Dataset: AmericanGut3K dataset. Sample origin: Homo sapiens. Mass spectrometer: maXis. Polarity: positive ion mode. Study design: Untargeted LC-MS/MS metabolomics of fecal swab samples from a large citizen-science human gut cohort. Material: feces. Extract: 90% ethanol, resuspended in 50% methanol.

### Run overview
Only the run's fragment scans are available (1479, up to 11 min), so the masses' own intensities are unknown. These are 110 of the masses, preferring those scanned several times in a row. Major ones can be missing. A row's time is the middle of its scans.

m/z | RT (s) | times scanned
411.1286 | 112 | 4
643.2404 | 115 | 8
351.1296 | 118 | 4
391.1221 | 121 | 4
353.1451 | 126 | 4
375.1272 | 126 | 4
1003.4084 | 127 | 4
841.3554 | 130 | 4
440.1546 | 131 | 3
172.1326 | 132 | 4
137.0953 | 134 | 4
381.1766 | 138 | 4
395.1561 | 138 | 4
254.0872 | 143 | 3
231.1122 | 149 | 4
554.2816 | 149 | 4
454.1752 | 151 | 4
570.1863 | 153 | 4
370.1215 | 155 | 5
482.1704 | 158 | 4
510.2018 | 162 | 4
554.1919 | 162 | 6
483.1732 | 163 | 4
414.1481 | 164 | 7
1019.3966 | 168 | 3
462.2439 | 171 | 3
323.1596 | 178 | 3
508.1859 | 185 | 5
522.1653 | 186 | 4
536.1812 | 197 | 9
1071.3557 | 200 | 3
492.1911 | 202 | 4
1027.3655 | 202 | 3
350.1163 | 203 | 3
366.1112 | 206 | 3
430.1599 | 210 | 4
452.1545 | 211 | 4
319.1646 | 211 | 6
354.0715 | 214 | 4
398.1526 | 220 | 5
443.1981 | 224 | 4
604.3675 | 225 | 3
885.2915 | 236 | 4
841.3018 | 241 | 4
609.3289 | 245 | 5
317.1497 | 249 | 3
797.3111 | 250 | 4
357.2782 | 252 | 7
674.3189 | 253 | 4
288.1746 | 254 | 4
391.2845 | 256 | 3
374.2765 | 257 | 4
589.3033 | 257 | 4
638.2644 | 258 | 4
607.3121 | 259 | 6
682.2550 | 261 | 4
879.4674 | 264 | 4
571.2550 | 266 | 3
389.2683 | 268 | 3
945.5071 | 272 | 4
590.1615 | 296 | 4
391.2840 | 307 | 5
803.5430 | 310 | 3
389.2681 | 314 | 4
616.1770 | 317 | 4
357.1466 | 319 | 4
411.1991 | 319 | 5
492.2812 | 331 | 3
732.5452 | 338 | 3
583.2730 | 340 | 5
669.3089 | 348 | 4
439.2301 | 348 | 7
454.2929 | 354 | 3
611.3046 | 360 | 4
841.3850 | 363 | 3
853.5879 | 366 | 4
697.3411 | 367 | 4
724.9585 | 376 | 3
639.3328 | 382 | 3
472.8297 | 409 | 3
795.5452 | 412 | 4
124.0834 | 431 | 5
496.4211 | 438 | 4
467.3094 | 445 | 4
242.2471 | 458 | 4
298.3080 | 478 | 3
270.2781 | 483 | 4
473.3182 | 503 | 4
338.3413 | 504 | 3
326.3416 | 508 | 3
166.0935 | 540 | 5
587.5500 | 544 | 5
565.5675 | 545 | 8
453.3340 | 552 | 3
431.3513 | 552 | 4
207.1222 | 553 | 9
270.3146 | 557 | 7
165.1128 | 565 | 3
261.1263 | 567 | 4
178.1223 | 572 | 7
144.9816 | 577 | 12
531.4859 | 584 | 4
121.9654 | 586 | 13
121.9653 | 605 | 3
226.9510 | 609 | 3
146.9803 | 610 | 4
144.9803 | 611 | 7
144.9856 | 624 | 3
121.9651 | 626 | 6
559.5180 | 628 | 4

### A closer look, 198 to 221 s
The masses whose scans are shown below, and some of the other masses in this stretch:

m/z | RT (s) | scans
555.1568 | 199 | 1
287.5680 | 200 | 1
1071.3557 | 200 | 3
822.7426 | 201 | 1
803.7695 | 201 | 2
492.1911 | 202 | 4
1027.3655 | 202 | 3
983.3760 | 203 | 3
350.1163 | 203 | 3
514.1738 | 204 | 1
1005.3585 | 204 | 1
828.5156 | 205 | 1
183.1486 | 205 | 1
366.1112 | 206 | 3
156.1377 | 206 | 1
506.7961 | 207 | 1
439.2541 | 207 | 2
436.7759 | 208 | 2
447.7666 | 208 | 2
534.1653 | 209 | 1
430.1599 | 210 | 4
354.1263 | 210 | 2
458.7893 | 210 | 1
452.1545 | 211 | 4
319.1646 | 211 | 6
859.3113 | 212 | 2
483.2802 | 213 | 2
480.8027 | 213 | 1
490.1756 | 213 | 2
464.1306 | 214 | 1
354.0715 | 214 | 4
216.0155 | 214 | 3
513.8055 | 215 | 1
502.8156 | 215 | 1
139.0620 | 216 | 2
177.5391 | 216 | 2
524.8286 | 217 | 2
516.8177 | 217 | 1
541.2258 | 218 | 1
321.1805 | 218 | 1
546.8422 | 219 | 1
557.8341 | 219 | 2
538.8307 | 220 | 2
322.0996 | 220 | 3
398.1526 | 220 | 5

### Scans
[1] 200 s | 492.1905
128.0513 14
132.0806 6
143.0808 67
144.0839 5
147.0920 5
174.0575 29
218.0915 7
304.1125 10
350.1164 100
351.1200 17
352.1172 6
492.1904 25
Likely CCN1CCN(C(=O)NC(C(=O)NCC2NC(C(=O)O)C(C)(C)S2)c2ccccc2)C(=O)C1=O (C22H29N5O6S, [M+H]+). Class: Carboxylic acids and derivatives.
Possible structures for C22H29N5O6S [M+H]+ (probability): 0.77 CCN1CCN(C(=O)NC(C(=O)NCC2NC(C(=O)O)C(C)(C)S2)c2ccccc2)C(=O)C1=O; 0.23 none of these
Peak assignments: 132.0806 C9H10N+; 143.0808 C6H11N2O2+; 147.0920 C9H11N2+; 174.0575 C7H12NO2S+; 218.0915 C11H12N3O2+; 350.1164 C16H20N3O4S+; 352.1172 C20H18NO5+; 492.1904 C22H30N5O6S+ precursor

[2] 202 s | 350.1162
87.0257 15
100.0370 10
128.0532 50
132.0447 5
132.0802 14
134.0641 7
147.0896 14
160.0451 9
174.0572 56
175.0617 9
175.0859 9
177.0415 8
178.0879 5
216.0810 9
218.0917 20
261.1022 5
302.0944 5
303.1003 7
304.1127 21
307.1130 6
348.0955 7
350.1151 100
Best ion formula, uncertain: C16H20N3O4S+. Possibly formed in the source.
Peak assignments: 87.0257 C4H7S+; 128.0532 C6H10NS+; 132.0447 C8H6NO+; 132.0802 C9H10N+; 134.0641 C5H12NOS+; 174.0572 C7H12NO2S+; 175.0859 C10H11N2O+; 177.0415 C9H7NO3+•; 218.0917 C11H12N3O2+; 302.0944 C15H16N3O2S+; 304.1127 C15H18N3O2S+; 350.1151 C16H20N3O4S+ precursor

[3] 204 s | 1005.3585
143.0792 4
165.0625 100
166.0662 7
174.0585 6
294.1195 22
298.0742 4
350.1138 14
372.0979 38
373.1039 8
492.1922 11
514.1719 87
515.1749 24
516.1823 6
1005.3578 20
Comes out with scan 1, and the two masses fit one molecule, C22H29N5O6S, as [M+H]+ there and [2M+Na]+ here. So this ion is probably C44H58N10NaO12S2+.

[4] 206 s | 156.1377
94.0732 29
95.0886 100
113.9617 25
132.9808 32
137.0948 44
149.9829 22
Best ion formula, uncertain: C9H18NO+. Possibly formed in the source.

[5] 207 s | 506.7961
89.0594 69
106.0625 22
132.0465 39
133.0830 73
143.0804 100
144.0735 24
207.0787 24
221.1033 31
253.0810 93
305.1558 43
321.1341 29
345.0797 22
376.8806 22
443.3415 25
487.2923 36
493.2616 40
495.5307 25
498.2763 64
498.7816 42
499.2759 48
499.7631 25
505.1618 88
Low-mass fragments fit 143.0804 C6H11N2O2+, 89.0594 C4H9O2+. Formula: undetermined. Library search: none.

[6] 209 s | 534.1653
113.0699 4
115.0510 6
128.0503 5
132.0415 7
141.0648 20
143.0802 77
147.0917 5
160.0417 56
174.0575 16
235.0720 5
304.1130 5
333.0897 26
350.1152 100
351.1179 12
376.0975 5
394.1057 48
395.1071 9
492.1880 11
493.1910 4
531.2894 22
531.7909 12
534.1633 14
Ion C23H28N5O8S+, likely [M+H]+ of C23H27N5O8S; structure open.
Peak assignments: 113.0699 C5H9N2O+; 115.0510 C4H7N2O2+; 141.0648 C6H9N2O2+; 147.0917 C9H11N2+; 160.0417 C6H10NO2S+; 174.0575 C7H12NO2S+; 235.0720 C11H11N2O4+; 333.0897 C16H17N2O4S+; 350.1152 C16H20N3O4S+; 394.1057 C17H20N3O6S+; 534.1633 C23H28N5O8S+ precursor

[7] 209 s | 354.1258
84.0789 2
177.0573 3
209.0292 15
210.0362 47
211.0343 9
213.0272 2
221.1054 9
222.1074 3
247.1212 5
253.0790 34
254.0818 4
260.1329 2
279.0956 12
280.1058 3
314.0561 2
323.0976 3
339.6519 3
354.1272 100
Ion C19H20N3O2S+, likely [M+H]+ of C19H19N3O2S; structure open. Class: Benzothiazepines.
Possible structures for C19H19N3O2S [M+H]+ (probability): 0.21 O=C(O)CN1CCN(C2=Nc3ccccc3Sc3ccccc32)CC1 (in silico); 0.79 none of these
Peak assignments: 209.0292 C13H7NS+•; 210.0362 C13H8NS+; 247.1212 C17H15N2+; 253.0790 C15H13N2S+; 279.0956 C17H15N2S+; 280.1058 C16H14N3O2+; 354.1272 C19H20N3O2S+ precursor

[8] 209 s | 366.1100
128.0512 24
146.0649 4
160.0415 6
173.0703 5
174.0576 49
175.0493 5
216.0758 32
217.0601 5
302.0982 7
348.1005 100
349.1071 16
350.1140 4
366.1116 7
Best ion formula, uncertain: C16H20N3O5S+.
Peak assignments: 160.0415 C6H10NO2S+; 173.0703 C10H9N2O+; 174.0576 C7H12NO2S+; 175.0493 C9H7N2O2+; 216.0758 C11H10N3O2+; 217.0601 C11H9N2O3+; 348.1005 C16H18N3O4S+; 349.1071 C16H19N3O4S+•; 366.1116 C16H20N3O5S+ precursor

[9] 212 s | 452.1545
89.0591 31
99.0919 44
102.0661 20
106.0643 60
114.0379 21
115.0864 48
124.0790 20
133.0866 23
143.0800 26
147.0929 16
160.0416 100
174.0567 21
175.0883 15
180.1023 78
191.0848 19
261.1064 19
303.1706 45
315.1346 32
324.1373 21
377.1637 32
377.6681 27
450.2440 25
Low-mass fragments fit 133.0866 C6H13O3+, 115.0864 C5H11N2O+, 106.0643 C7H8N+, 99.0919 C5H11N2+, 89.0591 C4H9O2+. Formula: undetermined. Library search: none.

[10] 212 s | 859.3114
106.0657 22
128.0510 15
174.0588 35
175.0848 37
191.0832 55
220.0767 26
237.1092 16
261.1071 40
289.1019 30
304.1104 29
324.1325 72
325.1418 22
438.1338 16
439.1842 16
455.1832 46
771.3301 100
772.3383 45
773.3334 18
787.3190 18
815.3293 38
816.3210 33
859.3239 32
Low-mass fragments fit 106.0657 C7H8N+. Formula: undetermined. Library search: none.

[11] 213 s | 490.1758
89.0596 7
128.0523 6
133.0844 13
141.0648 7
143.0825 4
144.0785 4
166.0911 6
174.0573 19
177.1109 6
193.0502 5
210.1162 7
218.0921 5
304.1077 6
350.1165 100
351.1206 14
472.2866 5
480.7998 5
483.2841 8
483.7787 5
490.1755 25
Low-mass fragments fit 141.0648 C6H9N2O2+, 89.0596 C4H9O2+. Formula: undetermined. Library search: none.

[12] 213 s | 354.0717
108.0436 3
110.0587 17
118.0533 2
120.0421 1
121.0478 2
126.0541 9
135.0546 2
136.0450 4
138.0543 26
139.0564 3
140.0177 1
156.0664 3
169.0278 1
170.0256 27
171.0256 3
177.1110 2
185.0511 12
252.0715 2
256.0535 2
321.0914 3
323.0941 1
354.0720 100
[M+H]+ of C15H13F2N3O3S; best candidate, uncertain: 4'-O-Demethyl pantoprazole sulfide, COc1c(CSc2nc3ccc(OC(F)F)cc3[nH]2)[nH]ccc1=O. Class: Benzimidazoles.
Possible structures for C15H13F2N3O3S [M+H]+ (probability): 0.68 4'-O-Demethyl pantoprazole sulfide, COc1c(CSc2nc3ccc(OC(F)F)cc3[nH]2)[nH]ccc1=O; 0.32 none of these
Peak assignments: 108.0436 C6H6NO+; 121.0478 C5H10FS+; 126.0541 C6H8NO2+; 135.0546 C7H7N2O+; 138.0543 C7H8NO2+; 140.0177 C3H7FNO2S+; 170.0256 C7H8NO2S+; 321.0914 C15H13F2N3O3+•; 354.0720 C15H14F2N3O3S+ precursor

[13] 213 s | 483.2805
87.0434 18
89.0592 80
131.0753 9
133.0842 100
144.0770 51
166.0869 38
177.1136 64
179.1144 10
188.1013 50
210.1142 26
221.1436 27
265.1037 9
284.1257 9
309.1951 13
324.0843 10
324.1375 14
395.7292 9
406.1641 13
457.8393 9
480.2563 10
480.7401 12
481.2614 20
Low-mass fragments fit 166.0869 C9H12NO2+, 89.0592 C4H9O2+, 87.0434 C4H7O2+. Formula: undetermined. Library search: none.

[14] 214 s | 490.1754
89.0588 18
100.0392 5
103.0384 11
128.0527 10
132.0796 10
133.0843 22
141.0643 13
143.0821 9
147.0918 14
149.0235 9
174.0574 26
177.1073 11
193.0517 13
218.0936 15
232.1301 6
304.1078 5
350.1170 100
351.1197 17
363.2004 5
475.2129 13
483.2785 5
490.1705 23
Low-mass fragments fit 103.0384 C4H7O3+, 100.0392 C4H6NO2+, 89.0588 C4H9O2+. Formula: undetermined. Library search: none.

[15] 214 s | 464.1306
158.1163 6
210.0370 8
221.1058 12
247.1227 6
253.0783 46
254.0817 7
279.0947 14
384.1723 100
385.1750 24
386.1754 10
Ion C21H26N3O5S2+, likely [M+H]+ of C21H25N3O5S2; structure open. Class: Benzothiazepines.
Possible structures for C21H25N3O5S2 [M+H]+ (probability): 0.24 O=S(=O)(O)OCCOCCN1CCN(C2=Nc3ccccc3Sc3ccccc32)CC1 (in silico); 0.76 none of these
Peak assignments: 158.1163 C8H16NO2+; 221.1058 C15H13N2+; 247.1227 C17H15N2+; 253.0783 C15H13N2S+; 279.0947 C17H15N2S+; 384.1723 C21H26N3O2S+

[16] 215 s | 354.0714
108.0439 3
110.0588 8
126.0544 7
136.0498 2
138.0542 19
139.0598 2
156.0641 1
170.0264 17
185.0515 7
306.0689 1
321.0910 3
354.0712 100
Putatively 4'-O-Demethyl pantoprazole sulfide (C15H13F2N3O3S, [M+H]+): COc1c(CSc2nc3ccc(OC(F)F)cc3[nH]2)[nH]ccc1=O.
Peak assignments: 108.0439 C6H6NO+; 110.0588 C6H8NO+; 126.0544 C6H8NO2+; 138.0542 C7H8NO2+; 170.0264 C7H8NO2S+; 306.0689 C14H10F2N3O3+; 321.0910 C15H13F2N3O3+•; 354.0712 C15H14F2N3O3S+ precursor

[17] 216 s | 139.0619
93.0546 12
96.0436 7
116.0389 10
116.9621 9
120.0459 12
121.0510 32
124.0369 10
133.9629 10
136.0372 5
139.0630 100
Precursor loses H2O to 121.0510. Low-mass fragments fit 93.0546 C3H9O3+. Formula: undetermined. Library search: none.

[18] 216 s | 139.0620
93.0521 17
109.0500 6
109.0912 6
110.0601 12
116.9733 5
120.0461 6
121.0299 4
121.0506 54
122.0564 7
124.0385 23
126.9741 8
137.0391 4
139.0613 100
Precursor loses H2O to 121.0506. Low-mass fragments fit 110.0601 C6H8NO+. Formula: undetermined. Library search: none.

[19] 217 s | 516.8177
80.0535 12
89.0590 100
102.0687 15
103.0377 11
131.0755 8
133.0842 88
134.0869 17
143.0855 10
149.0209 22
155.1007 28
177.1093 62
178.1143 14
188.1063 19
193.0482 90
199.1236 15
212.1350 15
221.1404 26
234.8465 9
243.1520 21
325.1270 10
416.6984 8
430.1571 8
Low-mass fragments fit 143.0855 C11H11+, 103.0377 C4H7O3+, 89.0590 C4H9O2+. Formula: undetermined. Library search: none.

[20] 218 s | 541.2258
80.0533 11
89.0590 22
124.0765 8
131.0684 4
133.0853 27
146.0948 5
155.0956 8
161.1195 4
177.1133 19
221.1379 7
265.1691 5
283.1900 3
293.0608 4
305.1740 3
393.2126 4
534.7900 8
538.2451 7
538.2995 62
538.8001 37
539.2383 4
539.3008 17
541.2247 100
Best ion formula, uncertain: C24H38NaO12+. This ion alone may not settle the call.

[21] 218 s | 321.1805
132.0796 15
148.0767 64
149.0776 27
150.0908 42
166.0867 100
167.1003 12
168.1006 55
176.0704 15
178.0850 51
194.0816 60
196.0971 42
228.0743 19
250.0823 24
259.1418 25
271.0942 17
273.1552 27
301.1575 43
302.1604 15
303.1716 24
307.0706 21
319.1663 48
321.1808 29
Ion C17H25N2O4+, likely [M+H]+ of C17H24N2O4; structure open.
Possible structures for C17H24N2O4 [M+H]+ (probability): 0.21 CC(=O)N1CCC2(CC1)OC(=O)C(C)=C2C(=O)NC1CCCC1; 0.79 none of these
Peak assignments: 132.0796 C9H10N+; 150.0908 C9H12NO+; 166.0867 C9H12NO2+; 168.1006 C9H14NO2+; 176.0704 C10H10NO2+; 178.0850 C10H12NO2+; 194.0816 C10H12NO3+; 196.0971 C10H14NO3+; 303.1716 C17H23N2O3+; 321.1808 C17H25N2O4+ precursor

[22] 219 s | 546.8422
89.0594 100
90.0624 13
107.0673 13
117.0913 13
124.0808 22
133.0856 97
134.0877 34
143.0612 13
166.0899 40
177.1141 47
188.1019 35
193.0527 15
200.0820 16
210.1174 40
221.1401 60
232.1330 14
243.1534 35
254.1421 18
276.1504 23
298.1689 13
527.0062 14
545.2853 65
Low-mass fragments fit 117.0913 C6H13O2+, 89.0594 C4H9O2+. Formula: undetermined. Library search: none.

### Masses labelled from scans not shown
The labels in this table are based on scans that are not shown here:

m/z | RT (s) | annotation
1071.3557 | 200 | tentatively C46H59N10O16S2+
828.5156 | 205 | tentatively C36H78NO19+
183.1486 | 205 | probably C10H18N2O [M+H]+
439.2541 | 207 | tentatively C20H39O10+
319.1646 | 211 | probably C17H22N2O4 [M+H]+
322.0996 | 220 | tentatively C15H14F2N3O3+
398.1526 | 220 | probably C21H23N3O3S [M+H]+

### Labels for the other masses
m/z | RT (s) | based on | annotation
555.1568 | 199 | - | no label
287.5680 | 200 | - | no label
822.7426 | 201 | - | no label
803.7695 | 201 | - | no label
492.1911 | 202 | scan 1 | likely CCN1CCN(C(=O)NC(C(=O)NCC2NC(C(=O)O)C(C)(C)S2)c2ccccc2)C(=O)C1=O, C22H29N5O6S [M+H]+
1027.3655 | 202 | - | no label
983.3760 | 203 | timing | probably [2M+H]+ of the molecule that gives 492.1911 (C22H29N5O6S)
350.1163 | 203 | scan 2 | tentatively C16H20N3O4S+
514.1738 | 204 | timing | probably [M+Na]+ of the molecule that gives 492.1911 (C22H29N5O6S)
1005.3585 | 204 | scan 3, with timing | probably [2M+Na]+ of the molecule that gives 492.1911 (C22H29N5O6S)
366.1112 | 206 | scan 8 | tentatively C16H20N3O5S+
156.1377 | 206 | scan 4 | tentatively C9H18NO+
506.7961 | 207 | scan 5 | no label
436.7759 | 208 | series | probably an ethoxylated polymer, in a series with steps of C2H4O
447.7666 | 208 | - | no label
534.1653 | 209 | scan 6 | probably C23H27N5O8S [M+H]+
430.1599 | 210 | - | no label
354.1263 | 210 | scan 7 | probably C19H19N3O2S [M+H]+
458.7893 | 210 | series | probably an ethoxylated polymer, in a series with steps of C2H4O
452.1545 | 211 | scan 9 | no label
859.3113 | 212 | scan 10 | no label
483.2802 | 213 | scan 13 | no label
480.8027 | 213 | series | probably an ethoxylated polymer, in a series with steps of C2H4O
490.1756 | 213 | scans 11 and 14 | no label
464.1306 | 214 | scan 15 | probably C21H25N3O5S2 [M+H]+
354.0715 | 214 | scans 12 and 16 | putatively 4'-O-Demethyl pantoprazole sulfide, C15H13F2N3O3S [M+H]+
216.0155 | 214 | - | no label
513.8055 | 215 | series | probably an ethoxylated polymer, in a series with steps of C2H4O
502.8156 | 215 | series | probably an ethoxylated polymer, in a series with steps of C2H4O
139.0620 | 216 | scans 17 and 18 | no label
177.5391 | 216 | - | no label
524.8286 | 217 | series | probably an ethoxylated polymer, in a series with steps of C2H4O
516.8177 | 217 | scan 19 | no label
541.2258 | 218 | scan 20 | tentatively C24H38NaO12+
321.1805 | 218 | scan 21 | probably C17H24N2O4 [M+H]+
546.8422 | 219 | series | probably an ethoxylated polymer, in a series with steps of C2H4O
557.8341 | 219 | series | probably an ethoxylated polymer, in a series with steps of C2H4O
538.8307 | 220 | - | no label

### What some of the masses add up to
- At 202 s, 4 masses probably come from one molecule, likely CCN1CCN(C(=O)NC(C(=O)NCC2NC(C(=O)O)C(C)(C)S2)c2ccccc2)C(=O)C1=O (C22H29N5O6S): 492.1911 [M+H]+, 514.1738 [M+Na]+, 983.3760 [2M+H]+ and 1005.3585 [2M+Na]+.